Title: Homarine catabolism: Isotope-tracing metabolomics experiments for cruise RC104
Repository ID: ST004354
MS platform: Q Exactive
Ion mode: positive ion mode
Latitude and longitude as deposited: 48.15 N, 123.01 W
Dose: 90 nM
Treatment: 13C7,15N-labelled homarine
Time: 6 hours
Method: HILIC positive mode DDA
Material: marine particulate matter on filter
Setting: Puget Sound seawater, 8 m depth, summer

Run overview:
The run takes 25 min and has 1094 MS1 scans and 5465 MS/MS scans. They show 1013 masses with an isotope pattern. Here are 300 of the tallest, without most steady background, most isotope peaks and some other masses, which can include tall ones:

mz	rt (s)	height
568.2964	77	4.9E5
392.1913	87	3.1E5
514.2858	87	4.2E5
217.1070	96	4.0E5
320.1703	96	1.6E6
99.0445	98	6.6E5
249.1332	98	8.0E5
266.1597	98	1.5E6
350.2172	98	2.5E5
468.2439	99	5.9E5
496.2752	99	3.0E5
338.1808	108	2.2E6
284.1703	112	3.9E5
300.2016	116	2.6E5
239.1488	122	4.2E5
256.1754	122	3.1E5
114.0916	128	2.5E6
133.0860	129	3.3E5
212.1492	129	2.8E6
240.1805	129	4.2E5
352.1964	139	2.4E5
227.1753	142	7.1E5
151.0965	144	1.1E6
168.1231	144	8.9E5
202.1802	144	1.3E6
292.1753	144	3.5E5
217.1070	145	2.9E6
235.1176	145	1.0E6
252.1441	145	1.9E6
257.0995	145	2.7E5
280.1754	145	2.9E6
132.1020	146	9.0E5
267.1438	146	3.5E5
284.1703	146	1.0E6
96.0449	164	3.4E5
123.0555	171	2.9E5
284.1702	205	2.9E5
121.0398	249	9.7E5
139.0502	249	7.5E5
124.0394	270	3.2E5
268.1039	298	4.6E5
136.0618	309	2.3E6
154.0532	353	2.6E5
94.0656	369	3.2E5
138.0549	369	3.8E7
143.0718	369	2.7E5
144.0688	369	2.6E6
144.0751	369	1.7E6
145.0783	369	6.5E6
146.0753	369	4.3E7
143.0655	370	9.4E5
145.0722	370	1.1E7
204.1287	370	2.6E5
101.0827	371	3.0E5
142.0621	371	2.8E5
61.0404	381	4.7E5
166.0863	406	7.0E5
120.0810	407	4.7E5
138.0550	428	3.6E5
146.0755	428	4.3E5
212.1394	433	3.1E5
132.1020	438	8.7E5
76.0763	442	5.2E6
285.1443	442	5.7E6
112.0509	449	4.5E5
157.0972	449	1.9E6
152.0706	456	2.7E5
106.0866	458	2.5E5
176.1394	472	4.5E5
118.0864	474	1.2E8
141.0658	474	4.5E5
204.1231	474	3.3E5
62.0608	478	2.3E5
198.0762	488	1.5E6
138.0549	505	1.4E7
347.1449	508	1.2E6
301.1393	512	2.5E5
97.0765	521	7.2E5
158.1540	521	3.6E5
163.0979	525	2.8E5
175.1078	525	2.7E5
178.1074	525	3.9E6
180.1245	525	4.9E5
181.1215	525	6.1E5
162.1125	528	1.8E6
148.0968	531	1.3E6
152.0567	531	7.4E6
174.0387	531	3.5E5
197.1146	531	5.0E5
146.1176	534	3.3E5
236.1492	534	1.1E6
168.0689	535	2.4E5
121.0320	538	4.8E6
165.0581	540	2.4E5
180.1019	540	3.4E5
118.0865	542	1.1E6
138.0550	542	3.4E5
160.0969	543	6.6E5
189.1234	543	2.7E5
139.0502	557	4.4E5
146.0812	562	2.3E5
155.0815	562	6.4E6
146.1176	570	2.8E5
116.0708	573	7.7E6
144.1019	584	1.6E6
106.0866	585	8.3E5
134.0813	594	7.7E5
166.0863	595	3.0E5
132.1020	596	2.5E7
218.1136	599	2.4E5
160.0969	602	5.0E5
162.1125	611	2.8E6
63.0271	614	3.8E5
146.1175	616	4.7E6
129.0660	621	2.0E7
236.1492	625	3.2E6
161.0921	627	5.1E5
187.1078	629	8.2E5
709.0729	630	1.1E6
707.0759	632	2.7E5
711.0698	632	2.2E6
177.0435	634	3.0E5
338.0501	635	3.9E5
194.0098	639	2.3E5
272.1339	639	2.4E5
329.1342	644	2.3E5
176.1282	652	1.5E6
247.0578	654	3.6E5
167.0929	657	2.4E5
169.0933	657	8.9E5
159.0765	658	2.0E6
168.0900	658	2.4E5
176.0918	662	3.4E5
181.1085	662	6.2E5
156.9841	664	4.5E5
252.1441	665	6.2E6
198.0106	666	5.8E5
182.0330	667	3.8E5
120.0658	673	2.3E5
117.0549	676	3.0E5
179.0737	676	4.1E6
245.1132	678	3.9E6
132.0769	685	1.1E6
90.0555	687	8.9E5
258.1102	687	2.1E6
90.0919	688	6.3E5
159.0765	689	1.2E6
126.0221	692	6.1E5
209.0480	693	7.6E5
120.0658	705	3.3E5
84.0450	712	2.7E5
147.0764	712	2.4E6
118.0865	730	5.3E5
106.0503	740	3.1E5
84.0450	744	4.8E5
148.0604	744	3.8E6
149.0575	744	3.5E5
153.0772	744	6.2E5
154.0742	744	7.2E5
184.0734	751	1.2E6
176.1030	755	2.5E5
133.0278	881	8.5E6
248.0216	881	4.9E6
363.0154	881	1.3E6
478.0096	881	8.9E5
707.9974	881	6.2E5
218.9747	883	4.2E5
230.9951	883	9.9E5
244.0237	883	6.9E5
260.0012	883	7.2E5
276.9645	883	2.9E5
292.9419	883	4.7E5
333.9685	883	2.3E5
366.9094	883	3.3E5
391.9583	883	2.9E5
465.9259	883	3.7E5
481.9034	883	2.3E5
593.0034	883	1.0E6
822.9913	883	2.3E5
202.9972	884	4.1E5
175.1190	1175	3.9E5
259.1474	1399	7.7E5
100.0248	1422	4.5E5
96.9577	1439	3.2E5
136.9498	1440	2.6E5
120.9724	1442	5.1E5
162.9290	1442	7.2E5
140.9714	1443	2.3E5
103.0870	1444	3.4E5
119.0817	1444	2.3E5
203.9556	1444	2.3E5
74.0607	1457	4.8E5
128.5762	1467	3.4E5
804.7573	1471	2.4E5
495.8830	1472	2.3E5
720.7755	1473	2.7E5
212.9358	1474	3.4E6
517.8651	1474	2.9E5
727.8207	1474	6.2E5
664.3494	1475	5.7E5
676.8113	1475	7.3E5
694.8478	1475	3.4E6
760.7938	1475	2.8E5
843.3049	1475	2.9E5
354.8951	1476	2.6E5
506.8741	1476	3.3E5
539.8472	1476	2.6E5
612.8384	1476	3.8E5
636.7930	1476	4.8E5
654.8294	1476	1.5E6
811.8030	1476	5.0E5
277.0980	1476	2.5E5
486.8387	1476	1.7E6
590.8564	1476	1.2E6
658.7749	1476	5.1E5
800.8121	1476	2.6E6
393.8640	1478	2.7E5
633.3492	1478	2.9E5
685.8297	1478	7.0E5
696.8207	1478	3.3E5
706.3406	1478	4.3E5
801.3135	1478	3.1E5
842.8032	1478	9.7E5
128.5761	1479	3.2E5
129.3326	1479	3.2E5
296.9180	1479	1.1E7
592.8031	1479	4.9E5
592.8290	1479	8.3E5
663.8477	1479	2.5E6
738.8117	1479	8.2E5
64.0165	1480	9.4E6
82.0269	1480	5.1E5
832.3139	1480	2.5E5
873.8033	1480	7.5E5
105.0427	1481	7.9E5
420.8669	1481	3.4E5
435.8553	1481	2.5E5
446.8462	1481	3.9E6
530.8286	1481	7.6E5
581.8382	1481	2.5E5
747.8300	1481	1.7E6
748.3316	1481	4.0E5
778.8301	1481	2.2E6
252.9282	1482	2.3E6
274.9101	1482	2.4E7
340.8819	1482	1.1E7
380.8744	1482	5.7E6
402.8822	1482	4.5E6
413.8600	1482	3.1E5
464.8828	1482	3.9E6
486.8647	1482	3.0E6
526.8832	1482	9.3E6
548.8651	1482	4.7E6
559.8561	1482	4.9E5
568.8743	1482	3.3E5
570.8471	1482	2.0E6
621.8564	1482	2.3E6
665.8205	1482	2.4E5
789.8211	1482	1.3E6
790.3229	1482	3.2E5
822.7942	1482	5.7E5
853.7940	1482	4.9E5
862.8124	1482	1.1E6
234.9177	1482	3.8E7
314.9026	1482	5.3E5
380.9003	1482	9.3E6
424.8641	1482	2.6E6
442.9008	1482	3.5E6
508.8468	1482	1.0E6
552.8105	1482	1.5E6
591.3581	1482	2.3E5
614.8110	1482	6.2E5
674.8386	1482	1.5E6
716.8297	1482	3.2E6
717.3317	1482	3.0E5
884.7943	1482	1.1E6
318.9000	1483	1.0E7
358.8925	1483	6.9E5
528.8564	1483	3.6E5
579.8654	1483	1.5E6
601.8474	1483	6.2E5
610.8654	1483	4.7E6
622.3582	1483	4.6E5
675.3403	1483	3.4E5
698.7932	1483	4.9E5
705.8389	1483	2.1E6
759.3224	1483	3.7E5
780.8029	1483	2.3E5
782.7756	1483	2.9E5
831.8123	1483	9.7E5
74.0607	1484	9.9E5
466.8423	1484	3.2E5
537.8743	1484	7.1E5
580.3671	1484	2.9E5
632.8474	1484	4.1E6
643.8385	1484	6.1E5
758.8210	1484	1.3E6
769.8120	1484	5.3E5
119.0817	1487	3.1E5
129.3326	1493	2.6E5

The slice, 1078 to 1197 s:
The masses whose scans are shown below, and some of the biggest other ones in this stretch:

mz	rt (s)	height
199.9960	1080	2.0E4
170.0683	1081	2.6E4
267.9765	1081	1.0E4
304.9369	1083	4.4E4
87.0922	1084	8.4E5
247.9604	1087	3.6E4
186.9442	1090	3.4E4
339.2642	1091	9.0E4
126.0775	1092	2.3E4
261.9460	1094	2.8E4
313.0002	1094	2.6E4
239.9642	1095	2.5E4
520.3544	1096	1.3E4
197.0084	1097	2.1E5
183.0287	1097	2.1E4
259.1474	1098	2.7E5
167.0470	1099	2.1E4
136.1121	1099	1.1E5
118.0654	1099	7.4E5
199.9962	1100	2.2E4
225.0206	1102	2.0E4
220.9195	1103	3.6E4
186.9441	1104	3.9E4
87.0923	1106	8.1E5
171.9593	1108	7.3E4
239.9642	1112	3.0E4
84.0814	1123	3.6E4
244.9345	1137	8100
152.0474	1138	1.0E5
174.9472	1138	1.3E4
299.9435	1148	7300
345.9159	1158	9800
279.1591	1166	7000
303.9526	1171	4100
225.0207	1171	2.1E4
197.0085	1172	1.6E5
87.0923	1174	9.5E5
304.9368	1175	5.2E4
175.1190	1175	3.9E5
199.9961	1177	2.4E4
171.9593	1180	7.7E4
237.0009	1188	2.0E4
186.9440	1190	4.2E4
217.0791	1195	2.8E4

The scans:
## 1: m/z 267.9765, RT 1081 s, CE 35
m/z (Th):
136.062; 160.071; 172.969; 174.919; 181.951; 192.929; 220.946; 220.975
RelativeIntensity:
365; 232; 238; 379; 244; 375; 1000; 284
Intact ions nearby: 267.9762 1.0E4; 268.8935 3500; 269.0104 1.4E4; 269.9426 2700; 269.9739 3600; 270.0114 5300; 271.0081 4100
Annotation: Likely inorganic or metal-containing ion.

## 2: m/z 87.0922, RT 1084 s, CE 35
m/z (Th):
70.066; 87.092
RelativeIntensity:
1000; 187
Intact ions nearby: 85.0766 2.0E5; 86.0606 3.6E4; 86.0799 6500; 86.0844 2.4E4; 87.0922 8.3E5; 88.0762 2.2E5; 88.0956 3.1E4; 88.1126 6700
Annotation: Likely formula C4H10N2 ([M+H]+, ion C4H11N2+).
Annotated peaks:
- m/z 70.066 C4H8N+
- m/z 87.092 precursor

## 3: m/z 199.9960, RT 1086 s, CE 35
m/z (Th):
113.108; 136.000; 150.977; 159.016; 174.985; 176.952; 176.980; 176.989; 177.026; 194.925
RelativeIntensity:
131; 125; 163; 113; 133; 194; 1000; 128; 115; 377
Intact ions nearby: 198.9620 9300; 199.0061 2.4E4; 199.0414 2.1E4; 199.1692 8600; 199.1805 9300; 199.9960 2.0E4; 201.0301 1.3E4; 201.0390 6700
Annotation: Likely inorganic or metal-containing ion.

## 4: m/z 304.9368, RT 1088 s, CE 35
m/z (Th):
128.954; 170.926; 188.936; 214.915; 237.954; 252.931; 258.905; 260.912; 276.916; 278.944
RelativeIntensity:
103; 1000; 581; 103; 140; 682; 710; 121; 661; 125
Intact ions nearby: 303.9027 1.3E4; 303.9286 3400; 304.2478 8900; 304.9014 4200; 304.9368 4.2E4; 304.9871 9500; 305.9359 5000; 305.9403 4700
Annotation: Likely inorganic or metal-containing ion.

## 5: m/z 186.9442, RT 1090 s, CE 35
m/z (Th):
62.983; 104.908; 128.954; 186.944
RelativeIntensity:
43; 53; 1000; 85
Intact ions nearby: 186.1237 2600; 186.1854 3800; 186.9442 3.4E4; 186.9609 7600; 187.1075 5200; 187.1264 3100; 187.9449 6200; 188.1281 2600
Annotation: Likely inorganic or metal-containing ion.

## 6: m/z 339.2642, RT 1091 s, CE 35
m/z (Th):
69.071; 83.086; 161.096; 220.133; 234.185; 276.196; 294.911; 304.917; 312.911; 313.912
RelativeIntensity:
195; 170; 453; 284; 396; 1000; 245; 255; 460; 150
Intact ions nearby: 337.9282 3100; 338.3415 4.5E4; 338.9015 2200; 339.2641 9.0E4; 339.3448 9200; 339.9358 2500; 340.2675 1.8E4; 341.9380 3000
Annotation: Small ions: 161.096 C11H13O+, 83.086 C6H11+.

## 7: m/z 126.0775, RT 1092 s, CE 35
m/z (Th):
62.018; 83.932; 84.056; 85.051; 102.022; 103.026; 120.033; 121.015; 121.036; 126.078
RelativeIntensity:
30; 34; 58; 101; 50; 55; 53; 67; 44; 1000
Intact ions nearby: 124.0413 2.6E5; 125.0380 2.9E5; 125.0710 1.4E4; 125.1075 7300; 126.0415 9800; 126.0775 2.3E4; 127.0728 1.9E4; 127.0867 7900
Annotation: Composition C4H8N5+; not identified further.

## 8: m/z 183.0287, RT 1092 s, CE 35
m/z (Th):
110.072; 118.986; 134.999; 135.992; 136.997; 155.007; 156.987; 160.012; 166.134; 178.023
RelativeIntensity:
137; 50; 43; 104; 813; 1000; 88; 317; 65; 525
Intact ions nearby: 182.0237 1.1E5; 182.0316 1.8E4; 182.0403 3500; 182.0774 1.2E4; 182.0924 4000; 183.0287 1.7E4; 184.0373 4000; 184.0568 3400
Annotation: Unassigned.

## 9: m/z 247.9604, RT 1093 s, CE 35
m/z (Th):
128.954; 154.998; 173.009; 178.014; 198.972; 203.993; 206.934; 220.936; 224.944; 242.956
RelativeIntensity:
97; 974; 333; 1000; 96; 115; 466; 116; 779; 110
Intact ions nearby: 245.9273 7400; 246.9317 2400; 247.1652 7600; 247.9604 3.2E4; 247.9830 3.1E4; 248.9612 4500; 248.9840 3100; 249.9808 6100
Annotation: Likely inorganic or metal-containing ion.

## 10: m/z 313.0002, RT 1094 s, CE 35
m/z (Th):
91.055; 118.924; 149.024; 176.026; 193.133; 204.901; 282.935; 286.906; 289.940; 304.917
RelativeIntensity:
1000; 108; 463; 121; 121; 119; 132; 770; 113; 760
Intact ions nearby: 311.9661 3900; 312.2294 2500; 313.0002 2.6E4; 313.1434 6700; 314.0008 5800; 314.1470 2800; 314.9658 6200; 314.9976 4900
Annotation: Small ions: 149.024 C8H5O3+, 91.055 C7H7+.

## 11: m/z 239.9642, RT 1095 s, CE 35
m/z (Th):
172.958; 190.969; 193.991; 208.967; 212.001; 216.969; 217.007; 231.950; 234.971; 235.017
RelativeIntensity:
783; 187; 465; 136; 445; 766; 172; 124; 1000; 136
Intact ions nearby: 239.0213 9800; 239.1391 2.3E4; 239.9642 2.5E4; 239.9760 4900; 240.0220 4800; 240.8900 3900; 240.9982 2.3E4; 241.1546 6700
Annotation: Likely inorganic or metal-containing ion.

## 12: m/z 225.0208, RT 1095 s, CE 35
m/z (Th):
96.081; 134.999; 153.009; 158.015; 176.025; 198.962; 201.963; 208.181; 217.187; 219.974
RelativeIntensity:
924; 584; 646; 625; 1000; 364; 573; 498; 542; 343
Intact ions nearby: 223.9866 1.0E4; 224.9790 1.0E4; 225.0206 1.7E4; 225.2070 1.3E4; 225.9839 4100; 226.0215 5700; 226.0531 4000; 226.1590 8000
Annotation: No confident match or formula. The spectrum may be mixed.

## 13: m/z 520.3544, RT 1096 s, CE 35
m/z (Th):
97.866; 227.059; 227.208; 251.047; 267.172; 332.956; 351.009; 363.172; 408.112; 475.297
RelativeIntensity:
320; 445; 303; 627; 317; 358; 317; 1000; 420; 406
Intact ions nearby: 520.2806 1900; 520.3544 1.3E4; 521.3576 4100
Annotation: Best ion formula, uncertain: C30H51NO4P+. This scan alone may not settle the call.

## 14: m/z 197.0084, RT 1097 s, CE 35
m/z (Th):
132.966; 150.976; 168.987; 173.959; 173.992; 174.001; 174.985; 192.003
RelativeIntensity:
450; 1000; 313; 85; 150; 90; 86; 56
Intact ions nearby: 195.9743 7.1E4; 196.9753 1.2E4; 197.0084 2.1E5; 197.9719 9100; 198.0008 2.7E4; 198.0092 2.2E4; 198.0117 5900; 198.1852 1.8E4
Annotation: Likely inorganic or metal-containing ion.

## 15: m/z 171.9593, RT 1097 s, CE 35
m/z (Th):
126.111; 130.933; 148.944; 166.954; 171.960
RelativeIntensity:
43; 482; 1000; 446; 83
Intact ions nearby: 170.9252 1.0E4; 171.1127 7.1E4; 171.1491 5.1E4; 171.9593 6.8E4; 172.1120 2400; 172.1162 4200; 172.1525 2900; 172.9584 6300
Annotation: Likely inorganic or metal-containing ion.

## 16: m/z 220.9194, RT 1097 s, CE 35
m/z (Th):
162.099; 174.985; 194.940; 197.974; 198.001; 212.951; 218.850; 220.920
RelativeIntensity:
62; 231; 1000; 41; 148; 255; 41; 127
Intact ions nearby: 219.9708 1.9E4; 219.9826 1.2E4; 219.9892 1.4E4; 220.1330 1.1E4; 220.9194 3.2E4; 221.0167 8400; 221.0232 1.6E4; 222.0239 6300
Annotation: Likely inorganic or metal-containing ion.

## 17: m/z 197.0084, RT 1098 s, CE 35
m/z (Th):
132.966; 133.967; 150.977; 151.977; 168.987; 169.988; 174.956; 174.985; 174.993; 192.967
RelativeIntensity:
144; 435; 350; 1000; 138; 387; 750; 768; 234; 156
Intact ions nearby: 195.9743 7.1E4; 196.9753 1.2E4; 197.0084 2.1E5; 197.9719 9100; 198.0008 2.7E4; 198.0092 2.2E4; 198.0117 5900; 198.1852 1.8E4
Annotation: Likely inorganic or metal-containing ion.

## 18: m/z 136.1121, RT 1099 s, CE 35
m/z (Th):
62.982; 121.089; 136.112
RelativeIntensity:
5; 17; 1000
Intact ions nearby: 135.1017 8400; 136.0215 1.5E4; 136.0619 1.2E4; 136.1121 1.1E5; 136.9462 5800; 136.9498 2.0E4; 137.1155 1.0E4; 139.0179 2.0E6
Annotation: Composition C9H14N+; not identified further. This scan alone may not settle the call.
Annotated peaks:
- m/z 121.089 C8H11N+•
- m/z 136.112 precursor

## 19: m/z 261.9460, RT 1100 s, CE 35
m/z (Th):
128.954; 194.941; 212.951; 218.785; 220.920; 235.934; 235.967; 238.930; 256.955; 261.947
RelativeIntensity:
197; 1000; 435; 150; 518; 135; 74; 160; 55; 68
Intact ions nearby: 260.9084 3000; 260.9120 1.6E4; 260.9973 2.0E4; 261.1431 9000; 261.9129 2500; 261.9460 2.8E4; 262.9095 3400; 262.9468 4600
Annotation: Likely inorganic or metal-containing ion.

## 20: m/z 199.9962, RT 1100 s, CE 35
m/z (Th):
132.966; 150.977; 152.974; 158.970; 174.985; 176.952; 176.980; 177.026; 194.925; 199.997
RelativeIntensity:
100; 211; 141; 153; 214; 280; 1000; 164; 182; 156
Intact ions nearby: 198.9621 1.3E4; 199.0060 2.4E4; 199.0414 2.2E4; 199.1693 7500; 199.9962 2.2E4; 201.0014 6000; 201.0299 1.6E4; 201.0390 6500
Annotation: Likely inorganic or metal-containing ion.

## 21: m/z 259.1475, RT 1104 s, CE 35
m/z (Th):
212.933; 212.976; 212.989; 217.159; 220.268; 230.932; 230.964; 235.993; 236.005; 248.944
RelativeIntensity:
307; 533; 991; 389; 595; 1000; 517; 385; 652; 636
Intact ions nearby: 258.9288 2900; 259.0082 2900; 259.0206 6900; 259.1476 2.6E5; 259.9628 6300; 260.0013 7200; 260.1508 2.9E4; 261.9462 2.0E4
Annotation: Likely inorganic or metal-containing ion. This scan alone may not settle the call.

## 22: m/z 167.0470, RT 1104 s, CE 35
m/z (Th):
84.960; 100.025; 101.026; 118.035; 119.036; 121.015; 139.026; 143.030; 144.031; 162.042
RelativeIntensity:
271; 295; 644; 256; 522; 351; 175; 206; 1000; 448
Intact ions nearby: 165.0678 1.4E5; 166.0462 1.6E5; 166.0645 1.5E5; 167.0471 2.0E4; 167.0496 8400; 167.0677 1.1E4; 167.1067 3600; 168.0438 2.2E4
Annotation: Not annotated. The spectrum may be mixed.

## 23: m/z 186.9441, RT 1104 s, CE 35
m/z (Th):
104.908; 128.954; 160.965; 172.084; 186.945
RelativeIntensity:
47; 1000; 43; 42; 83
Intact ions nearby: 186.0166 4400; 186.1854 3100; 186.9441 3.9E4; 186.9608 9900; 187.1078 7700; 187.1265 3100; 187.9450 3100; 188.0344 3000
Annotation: Likely inorganic or metal-containing ion.

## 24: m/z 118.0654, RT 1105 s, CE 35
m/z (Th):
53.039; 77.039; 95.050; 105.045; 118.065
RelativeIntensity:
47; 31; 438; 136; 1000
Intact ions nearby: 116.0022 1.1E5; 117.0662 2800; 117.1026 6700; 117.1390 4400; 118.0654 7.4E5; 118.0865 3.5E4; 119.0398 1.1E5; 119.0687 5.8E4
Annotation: Best ion formula, uncertain: C8H8N+.

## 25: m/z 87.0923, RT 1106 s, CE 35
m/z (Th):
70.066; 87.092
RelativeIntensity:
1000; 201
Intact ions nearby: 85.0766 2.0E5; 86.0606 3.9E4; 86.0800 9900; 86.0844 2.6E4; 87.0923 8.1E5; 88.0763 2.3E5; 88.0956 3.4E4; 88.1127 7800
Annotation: Likely formula C4H10N2 ([M+H]+, ion C4H11N2+).
Annotated peaks:
- m/z 70.066 C4H8N+
- m/z 87.092 precursor
Candidates for C4H10N2 [M+H]+, with the chance of each:
- 2-methylprop-1-ene-1,1-diamine, CC(C)=C(N)N 0.11
- 1-imino-2-methylpropan-2-amine, CC(C)(N)C=N 0.04
- but-3-ene-1,1-diamine, C=CCC(N)N 0.04
- 2-(methylideneamino)propan-2-amine, C=NC(C)(C)N 0.04
- pyrrolidin-3-amine, NC1CCNC1 0.03
- not listed 0.74

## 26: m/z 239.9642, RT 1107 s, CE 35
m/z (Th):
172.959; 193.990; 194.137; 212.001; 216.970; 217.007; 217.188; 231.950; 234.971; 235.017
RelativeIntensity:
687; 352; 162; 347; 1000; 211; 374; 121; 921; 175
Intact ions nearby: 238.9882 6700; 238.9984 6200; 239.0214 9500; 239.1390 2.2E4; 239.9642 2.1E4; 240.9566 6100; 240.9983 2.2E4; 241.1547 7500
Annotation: Likely inorganic or metal-containing ion.

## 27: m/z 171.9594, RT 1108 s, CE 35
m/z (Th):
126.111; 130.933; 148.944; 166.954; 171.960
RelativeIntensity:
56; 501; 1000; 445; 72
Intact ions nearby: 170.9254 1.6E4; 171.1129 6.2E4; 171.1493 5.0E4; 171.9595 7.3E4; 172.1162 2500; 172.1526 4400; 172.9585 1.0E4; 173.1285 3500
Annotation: Likely inorganic or metal-containing ion.

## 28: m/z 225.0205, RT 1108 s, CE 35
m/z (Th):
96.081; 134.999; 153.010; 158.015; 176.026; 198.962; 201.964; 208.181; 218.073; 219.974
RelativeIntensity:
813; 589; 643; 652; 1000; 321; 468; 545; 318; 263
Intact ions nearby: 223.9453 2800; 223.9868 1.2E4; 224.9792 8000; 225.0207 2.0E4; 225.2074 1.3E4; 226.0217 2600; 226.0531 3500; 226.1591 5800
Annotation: Not annotated. The spectrum may be mixed.

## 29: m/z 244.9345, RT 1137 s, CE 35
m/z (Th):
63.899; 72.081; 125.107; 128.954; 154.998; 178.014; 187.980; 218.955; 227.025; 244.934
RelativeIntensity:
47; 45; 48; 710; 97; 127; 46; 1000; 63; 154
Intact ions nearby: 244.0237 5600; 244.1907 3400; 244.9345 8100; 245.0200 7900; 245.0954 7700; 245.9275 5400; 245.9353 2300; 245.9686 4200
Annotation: Likely inorganic or metal-containing ion. The spectrum may be mixed.

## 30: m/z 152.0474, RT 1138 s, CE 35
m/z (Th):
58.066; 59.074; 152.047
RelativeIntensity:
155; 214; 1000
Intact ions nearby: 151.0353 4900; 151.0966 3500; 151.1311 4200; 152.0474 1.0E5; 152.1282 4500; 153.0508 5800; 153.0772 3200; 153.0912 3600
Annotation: Likely formula C6H11NO ([M+K]+, ion C6H11KNO+). Another ion of the same compound would help confirm this.
Annotated peaks:
- m/z 58.066 C3H8N+
- m/z 152.047 precursor

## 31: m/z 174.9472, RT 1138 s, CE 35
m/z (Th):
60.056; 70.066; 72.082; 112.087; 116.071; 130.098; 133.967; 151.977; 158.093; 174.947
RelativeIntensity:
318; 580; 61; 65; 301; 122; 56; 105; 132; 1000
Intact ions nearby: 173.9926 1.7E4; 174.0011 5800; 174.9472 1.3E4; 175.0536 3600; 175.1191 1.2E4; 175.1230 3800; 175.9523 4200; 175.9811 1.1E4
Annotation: Unassigned. The spectrum may be mixed.

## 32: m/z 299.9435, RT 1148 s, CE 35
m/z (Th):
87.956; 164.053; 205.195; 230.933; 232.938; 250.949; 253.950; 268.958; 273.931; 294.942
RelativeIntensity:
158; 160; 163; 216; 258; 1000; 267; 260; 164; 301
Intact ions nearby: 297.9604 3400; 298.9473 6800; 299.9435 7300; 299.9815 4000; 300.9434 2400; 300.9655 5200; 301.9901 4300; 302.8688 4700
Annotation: Likely inorganic or metal-containing ion.

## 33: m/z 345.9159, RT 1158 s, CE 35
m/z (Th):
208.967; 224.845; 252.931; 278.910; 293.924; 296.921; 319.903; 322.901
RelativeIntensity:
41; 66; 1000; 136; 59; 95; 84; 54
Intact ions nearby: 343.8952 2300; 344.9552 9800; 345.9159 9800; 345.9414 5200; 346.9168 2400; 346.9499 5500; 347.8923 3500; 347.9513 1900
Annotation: Likely inorganic or metal-containing ion.

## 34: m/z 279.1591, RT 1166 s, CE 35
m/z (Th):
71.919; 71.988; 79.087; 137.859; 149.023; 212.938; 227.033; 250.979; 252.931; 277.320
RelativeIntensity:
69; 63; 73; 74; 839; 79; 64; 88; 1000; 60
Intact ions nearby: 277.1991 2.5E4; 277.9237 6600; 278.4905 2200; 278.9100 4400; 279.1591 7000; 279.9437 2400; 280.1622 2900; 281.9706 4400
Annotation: Composition C16H23O4+; not identified further.

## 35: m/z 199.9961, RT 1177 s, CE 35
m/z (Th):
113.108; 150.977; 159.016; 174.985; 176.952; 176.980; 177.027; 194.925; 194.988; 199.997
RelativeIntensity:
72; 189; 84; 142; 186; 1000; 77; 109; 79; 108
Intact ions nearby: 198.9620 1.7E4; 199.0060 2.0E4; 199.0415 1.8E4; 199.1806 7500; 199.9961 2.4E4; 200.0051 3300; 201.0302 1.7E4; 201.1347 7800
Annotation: Likely inorganic or metal-containing ion.

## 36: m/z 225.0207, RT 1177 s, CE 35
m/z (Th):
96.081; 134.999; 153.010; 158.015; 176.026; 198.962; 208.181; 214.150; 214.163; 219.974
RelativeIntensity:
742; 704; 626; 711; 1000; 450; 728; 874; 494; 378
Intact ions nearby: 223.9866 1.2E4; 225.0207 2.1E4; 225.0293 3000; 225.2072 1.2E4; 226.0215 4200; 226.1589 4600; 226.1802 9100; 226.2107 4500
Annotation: Unknown. The spectrum may be mixed.

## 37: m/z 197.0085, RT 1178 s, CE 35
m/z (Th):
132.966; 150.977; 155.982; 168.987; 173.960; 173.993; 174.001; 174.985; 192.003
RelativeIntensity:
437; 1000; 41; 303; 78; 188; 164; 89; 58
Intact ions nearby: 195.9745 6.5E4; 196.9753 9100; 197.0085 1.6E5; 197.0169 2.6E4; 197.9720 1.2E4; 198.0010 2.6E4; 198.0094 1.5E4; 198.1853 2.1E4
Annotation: Likely inorganic or metal-containing ion.

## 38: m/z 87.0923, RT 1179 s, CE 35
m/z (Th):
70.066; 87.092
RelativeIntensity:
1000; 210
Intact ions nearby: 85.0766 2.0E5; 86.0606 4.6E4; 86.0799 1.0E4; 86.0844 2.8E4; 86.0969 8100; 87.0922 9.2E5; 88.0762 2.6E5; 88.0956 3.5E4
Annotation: Likely formula C4H10N2 ([M+H]+, ion C4H11N2+).
Annotated peaks:
- m/z 70.066 C4H8N+
- m/z 87.092 precursor
Candidates for C4H10N2 [M+H]+, with the chance of each:
- 2-methylprop-1-ene-1,1-diamine, CC(C)=C(N)N 0.11
- 1-imino-2-methylpropan-2-amine, CC(C)(N)C=N 0.04
- but-3-ene-1,1-diamine, C=CCC(N)N 0.04
- 2-(methylideneamino)propan-2-amine, C=NC(C)(C)N 0.04
- pyrrolidin-3-amine, NC1CCNC1 0.03
- not listed 0.74

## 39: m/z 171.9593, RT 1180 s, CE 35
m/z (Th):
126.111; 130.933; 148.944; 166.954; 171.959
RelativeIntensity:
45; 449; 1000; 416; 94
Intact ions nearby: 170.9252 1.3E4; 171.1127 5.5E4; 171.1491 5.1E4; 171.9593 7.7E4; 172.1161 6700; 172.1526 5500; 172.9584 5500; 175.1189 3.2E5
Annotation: Likely inorganic or metal-containing ion.

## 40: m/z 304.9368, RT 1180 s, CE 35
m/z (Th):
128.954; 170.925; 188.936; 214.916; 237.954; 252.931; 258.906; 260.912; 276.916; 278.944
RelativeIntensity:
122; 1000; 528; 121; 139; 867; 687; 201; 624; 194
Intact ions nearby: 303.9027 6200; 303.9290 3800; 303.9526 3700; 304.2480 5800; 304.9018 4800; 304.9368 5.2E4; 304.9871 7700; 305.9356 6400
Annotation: Likely inorganic or metal-containing ion.

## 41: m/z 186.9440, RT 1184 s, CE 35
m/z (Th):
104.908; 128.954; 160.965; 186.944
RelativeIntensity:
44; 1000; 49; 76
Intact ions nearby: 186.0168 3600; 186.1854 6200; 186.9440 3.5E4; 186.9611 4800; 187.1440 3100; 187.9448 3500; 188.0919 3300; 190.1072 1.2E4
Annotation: Likely inorganic or metal-containing ion.

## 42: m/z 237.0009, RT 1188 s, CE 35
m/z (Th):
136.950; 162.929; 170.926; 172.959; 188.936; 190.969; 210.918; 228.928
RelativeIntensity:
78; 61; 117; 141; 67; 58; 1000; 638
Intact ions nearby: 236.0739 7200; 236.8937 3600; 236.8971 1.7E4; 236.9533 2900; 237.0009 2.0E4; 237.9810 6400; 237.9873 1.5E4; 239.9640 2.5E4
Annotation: Likely inorganic or metal-containing ion. The spectrum may be mixed.

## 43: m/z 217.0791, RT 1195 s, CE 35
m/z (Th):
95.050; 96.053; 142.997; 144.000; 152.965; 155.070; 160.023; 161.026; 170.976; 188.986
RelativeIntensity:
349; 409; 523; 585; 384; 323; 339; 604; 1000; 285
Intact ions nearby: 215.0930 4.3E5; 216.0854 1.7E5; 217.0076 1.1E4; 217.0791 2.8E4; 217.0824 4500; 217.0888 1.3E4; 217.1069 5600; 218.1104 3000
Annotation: Unknown. The spectrum may be mixed.

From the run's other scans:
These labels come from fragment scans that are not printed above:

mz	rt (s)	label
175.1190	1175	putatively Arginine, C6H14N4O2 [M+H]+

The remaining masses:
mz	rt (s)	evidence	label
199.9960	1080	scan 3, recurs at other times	probably an inorganic or metal-containing ion (perhaps background, or a peak's tail)
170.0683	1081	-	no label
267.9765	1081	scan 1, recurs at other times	probably an inorganic or metal-containing ion (perhaps background, or a peak's tail)
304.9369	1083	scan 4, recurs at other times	probably an inorganic or metal-containing ion (perhaps background, or a peak's tail)
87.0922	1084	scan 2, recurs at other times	probably C4H10N2 [M+H]+ (perhaps background, or a peak's tail)
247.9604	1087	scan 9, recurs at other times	probably an inorganic or metal-containing ion (perhaps background, or a peak's tail)
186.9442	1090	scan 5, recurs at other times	probably an inorganic or metal-containing ion (perhaps background, or a peak's tail)
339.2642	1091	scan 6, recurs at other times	no label (perhaps background, or a peak's tail)
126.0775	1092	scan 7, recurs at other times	probably C4H8N5+ (perhaps background, or a peak's tail)
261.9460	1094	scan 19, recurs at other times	probably an inorganic or metal-containing ion (perhaps background, or a peak's tail)
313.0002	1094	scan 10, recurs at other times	no label (perhaps background, or a peak's tail)
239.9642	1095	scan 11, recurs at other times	probably an inorganic or metal-containing ion (perhaps background, or a peak's tail)
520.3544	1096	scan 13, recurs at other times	tentatively C30H51NO4P+ (perhaps background, or a peak's tail)
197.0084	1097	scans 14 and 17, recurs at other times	probably an inorganic or metal-containing ion (perhaps background, or a peak's tail)
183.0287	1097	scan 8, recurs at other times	no label (perhaps background, or a peak's tail)
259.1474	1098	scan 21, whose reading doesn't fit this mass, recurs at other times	no label (perhaps background, or a peak's tail)
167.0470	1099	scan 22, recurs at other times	no label (perhaps background, or a peak's tail)
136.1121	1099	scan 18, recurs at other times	probably C9H14N+ (perhaps background, or a peak's tail)
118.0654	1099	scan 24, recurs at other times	tentatively C8H8N+ (perhaps background, or a peak's tail)
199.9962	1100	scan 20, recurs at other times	probably an inorganic or metal-containing ion (perhaps background, or a peak's tail)
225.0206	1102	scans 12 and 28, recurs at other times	no label (perhaps background, or a peak's tail)
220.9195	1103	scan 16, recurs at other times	probably an inorganic or metal-containing ion (perhaps background, or a peak's tail)
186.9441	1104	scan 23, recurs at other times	probably an inorganic or metal-containing ion (perhaps background, or a peak's tail)
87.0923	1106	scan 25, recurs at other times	probably C4H10N2 [M+H]+ (perhaps background, or a peak's tail)
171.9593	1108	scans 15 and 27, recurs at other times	probably an inorganic or metal-containing ion (perhaps background, or a peak's tail)
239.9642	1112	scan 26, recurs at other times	probably an inorganic or metal-containing ion (perhaps background, or a peak's tail)
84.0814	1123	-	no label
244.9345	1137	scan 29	probably an inorganic or metal-containing ion
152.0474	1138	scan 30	probably C6H11NO [M+K]+
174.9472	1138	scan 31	no label
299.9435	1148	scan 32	probably an inorganic or metal-containing ion
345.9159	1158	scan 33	probably an inorganic or metal-containing ion
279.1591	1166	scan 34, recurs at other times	probably C16H23O4+ (perhaps background, or a peak's tail)
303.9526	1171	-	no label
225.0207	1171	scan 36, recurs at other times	no label (perhaps background, or a peak's tail)
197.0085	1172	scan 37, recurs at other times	probably an inorganic or metal-containing ion (perhaps background, or a peak's tail)
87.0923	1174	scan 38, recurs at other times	probably C4H10N2 [M+H]+ (perhaps background, or a peak's tail)
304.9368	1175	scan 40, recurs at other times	probably an inorganic or metal-containing ion (perhaps background, or a peak's tail)
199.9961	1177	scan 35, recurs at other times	probably an inorganic or metal-containing ion (perhaps background, or a peak's tail)
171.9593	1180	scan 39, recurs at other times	probably an inorganic or metal-containing ion (perhaps background, or a peak's tail)
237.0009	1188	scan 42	probably an inorganic or metal-containing ion
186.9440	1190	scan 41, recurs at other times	probably an inorganic or metal-containing ion (perhaps background, or a peak's tail)
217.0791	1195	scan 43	no label